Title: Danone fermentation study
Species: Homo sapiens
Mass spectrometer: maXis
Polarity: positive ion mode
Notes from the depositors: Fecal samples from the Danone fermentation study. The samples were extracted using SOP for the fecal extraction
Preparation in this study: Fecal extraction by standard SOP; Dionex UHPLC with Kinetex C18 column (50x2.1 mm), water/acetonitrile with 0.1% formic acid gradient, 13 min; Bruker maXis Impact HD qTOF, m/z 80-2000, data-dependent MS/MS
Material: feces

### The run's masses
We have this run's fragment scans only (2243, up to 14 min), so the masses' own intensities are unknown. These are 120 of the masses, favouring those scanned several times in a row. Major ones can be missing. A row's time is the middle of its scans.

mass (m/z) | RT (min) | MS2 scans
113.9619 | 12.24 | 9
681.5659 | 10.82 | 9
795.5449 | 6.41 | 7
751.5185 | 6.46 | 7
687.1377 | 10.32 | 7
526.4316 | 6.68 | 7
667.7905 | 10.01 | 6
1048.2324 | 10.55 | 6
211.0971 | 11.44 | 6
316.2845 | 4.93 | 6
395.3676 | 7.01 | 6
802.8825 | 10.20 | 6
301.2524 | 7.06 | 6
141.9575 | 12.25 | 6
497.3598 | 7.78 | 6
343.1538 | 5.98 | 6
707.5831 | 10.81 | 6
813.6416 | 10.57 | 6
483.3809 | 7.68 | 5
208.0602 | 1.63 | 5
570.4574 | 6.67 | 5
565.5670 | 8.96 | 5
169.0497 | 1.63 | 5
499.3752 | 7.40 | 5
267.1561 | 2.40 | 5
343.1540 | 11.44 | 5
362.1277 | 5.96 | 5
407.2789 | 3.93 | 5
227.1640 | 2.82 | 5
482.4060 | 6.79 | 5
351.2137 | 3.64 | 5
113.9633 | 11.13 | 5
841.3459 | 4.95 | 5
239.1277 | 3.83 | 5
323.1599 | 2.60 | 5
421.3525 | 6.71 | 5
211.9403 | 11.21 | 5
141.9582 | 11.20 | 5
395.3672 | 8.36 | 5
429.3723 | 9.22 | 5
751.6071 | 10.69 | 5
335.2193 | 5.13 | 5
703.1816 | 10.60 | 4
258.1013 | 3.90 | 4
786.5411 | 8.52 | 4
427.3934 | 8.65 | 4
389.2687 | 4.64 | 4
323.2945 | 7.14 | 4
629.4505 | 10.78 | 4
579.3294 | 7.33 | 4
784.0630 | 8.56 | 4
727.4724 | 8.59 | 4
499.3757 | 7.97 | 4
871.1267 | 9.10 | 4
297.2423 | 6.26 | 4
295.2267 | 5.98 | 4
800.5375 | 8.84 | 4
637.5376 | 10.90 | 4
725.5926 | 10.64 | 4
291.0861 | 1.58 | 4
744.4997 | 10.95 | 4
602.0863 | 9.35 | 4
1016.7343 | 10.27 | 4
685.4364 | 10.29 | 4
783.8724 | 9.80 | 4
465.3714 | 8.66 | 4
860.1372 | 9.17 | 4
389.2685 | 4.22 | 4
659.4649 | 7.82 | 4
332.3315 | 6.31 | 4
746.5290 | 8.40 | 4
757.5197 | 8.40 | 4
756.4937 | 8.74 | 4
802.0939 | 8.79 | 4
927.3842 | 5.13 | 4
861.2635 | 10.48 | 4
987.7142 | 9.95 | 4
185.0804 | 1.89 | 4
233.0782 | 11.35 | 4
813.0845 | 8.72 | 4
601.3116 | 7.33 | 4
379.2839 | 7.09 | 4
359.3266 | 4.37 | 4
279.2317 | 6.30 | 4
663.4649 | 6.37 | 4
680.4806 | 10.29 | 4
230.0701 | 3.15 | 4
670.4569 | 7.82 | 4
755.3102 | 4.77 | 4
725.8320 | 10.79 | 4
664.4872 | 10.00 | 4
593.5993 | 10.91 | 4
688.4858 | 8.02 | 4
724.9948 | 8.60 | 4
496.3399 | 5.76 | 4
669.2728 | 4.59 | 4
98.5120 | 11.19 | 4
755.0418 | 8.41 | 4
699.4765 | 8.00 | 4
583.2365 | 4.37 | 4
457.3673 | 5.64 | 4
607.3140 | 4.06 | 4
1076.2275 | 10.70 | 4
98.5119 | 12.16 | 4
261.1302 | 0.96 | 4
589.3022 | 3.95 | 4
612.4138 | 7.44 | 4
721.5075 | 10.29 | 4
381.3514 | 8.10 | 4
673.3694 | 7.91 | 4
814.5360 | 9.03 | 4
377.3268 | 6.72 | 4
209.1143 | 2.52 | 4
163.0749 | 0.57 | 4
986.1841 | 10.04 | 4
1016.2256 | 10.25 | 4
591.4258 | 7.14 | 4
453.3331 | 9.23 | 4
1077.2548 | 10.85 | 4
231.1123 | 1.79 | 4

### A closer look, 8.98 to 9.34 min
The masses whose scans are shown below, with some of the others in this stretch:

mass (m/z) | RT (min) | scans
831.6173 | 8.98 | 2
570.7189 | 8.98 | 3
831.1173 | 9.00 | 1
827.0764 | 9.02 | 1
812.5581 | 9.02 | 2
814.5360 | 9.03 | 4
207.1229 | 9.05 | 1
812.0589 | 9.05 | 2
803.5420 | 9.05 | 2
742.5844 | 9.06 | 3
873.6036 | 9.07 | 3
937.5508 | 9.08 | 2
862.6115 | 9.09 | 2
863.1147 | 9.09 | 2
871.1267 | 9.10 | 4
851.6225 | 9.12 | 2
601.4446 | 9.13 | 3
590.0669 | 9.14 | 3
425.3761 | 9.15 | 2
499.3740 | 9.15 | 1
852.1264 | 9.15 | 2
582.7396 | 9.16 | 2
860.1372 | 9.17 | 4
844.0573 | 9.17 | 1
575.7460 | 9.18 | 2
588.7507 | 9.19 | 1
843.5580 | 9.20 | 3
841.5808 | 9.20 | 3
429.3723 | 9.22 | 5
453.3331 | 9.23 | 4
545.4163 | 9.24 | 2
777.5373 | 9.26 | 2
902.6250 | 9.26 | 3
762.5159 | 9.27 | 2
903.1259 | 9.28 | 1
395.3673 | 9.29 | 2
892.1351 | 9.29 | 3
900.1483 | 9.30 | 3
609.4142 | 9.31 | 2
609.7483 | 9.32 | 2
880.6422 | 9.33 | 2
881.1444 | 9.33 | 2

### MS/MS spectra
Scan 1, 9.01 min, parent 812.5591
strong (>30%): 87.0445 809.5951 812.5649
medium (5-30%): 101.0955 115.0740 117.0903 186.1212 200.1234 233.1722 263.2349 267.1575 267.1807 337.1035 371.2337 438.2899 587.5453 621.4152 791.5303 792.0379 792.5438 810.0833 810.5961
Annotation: Fragments with one fitting formula: 101.0955 C6H13O+, 87.0445 C4H7O2+. No confident formula. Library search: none.

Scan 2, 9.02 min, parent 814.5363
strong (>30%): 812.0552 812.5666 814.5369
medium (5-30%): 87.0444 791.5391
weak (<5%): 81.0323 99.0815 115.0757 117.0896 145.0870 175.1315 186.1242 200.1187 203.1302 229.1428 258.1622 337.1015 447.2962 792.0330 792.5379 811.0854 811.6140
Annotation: Fragments with one fitting formula: 115.0757 C6H11O2+, 87.0444 C4H7O2+. No confident formula. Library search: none.

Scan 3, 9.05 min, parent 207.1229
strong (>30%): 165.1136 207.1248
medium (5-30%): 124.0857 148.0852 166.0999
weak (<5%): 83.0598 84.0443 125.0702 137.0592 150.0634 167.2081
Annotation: Fragments with one fitting formula: 165.1136 C8H13N4+, 83.0598 C4H7N2+. No confident formula. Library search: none.

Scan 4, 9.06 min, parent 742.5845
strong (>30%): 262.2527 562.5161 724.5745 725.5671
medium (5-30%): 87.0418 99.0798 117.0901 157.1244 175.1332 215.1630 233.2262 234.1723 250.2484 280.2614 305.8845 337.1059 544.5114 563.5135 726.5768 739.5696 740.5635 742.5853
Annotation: Ion C42H80NO9+, likely [M+H]+ of C42H79NO9; structure open.

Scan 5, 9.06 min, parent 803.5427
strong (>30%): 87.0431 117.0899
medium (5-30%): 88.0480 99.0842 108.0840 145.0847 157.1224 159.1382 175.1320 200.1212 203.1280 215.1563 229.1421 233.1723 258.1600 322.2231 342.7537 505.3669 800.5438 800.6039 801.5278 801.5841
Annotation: Tentative composition C48H76NaO8+. A better scan would help confirm this. Confidence 0.75.
Annotated peaks: 87.0431 = C4H7O2+; 117.0899 = C6H13O2+; 145.0847 = C7H13O3+; 157.1224 = C9H17O2+; 159.1382 = C9H19O2+; 175.1320 = C9H19O3+; 203.1280 = C10H19O4+; 229.1421 = C12H21O4+; 505.3669 = C34H49O3+

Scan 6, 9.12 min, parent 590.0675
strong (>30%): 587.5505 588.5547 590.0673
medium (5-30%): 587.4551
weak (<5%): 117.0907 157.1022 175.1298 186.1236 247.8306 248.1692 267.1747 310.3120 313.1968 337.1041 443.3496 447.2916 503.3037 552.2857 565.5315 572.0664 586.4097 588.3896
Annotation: Reads as inorganic or metal-containing ion. A better scan would help confirm this. Confidence 0.78.

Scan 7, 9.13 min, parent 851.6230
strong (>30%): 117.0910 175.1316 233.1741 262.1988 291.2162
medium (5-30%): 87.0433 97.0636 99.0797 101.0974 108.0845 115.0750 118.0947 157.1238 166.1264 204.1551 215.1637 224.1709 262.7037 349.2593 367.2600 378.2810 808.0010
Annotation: Fragments with one fitting formula: 117.0910 C6H13O2+, 115.0750 C6H11O2+, 87.0433 C4H7O2+. No confident formula. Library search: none.

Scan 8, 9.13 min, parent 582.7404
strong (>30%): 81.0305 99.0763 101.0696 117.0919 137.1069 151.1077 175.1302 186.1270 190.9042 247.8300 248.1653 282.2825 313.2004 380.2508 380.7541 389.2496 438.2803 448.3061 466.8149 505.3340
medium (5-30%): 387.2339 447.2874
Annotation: Fragments with one fitting formula: 151.1077 C5H15N2O3+, 137.1069 C8H13N2+. No confident formula. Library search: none.

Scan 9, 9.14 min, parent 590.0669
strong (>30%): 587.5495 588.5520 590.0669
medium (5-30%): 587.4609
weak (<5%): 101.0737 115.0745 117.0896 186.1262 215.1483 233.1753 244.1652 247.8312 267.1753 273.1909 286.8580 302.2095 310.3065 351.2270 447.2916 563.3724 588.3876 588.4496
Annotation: Reads as inorganic or metal-containing ion. A better scan would help confirm this. Confidence 0.78.

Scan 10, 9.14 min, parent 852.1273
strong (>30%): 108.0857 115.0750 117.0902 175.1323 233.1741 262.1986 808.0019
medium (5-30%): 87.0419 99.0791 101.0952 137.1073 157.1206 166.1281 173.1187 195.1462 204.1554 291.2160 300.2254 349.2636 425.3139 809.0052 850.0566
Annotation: Fragments with one fitting formula: 137.1073 C8H13N2+, 115.0750 C6H11O2+. No confident formula. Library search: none.

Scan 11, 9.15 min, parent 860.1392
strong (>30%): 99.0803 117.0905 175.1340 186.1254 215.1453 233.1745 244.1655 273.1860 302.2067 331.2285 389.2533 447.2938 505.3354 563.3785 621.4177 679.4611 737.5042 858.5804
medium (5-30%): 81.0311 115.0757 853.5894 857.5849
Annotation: Fragments with one fitting formula: 117.0905 C6H13O2+, 115.0757 C6H11O2+, 99.0803 C6H11O+. No confident formula. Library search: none.

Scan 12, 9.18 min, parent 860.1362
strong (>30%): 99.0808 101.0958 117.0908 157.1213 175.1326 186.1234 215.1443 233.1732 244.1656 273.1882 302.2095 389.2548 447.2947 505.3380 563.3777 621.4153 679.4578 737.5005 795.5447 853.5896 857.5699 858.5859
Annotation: Fragments with one fitting formula: 117.0908 C6H13O2+, 101.0958 C6H13O+, 99.0808 C6H11O+. No confident formula. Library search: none.

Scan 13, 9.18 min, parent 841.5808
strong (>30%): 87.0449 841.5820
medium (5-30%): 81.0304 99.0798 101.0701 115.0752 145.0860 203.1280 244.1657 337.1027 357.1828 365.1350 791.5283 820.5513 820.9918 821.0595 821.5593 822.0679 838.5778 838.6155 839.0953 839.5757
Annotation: Fragments with one fitting formula: 145.0860 C7H13O3+, 115.0752 C6H11O2+. No confident formula. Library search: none.

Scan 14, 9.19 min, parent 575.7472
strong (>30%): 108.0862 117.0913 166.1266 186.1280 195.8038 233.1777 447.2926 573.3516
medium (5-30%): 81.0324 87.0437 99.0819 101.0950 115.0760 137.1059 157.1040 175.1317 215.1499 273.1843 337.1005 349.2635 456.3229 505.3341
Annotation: Fragments with one fitting formula: 117.0913 C6H13O2+, 87.0437 C4H7O2+. No confident formula. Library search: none.

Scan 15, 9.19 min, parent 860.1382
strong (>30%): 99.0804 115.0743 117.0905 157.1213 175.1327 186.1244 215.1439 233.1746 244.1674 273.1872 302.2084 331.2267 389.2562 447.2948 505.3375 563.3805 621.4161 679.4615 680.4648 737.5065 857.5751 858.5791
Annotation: Fragments with one fitting formula: 117.0905 C6H13O2+, 99.0804 C6H11O+. No confident formula. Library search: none.

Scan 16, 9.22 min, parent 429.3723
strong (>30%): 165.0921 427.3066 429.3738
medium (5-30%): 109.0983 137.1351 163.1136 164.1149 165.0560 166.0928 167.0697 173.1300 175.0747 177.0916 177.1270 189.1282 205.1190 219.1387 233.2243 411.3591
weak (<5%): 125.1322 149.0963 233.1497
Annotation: Tentative composition C29H49O2+.

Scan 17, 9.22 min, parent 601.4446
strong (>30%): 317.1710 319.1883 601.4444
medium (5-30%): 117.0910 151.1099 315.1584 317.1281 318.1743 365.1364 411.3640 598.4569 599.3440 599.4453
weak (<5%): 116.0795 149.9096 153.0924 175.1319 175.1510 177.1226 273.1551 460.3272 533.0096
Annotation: Tentative composition C37H61O6+. A better scan would help confirm this.

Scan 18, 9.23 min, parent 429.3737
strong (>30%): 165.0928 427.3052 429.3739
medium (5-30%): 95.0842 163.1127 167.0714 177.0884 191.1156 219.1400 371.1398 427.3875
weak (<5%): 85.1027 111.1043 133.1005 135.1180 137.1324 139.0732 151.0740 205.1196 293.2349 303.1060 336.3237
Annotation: The ion is C29H49O2+. A better scan would help confirm this.

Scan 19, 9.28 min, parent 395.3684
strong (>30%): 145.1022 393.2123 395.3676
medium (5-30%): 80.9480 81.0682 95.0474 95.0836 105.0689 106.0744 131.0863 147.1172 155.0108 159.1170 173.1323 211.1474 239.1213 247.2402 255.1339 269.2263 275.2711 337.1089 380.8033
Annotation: The ion is C29H47+. A better scan would help confirm this.

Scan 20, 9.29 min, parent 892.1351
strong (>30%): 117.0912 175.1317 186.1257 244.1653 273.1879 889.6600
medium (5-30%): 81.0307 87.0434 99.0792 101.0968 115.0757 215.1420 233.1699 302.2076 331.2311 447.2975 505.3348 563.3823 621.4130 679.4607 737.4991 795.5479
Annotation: Fragments with one fitting formula: 117.0912 C6H13O2+, 115.0757 C6H11O2+, 87.0434 C4H7O2+. No confident formula. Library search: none.

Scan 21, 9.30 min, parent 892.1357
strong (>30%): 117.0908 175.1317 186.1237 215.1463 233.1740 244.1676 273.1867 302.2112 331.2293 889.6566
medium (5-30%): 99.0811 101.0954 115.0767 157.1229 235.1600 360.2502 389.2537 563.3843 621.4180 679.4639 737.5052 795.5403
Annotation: Fragments with one fitting formula: 117.0908 C6H13O2+. No confident formula. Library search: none.

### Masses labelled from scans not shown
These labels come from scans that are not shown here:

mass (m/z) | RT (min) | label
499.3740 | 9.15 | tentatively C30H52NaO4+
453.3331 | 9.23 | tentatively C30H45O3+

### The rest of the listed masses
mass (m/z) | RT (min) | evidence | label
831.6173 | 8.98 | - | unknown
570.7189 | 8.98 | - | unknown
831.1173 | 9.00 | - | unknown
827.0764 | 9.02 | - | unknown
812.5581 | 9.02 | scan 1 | unknown
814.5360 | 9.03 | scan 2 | unknown
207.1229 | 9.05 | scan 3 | unknown
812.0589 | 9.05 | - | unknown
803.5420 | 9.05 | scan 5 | tentatively C48H76NaO8+
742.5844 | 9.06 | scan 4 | probably C42H79NO9 [M+H]+
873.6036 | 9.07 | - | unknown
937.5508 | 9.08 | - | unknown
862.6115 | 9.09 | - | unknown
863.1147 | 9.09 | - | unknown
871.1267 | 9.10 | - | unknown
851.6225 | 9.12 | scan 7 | unknown
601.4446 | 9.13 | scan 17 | tentatively C37H61O6+
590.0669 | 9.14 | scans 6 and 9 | probably an inorganic or metal-containing ion
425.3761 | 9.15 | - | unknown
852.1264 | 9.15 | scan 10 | unknown
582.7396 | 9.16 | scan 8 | unknown
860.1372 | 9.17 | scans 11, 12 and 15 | unknown
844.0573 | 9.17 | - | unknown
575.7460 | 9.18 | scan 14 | unknown
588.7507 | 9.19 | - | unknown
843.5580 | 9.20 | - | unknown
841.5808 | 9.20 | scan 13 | unknown
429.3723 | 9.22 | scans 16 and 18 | tentatively C29H49O2+
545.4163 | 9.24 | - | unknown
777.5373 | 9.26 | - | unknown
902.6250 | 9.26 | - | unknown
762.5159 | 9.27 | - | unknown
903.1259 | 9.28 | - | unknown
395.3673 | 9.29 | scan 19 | probably C29H47+
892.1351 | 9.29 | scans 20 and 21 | unknown
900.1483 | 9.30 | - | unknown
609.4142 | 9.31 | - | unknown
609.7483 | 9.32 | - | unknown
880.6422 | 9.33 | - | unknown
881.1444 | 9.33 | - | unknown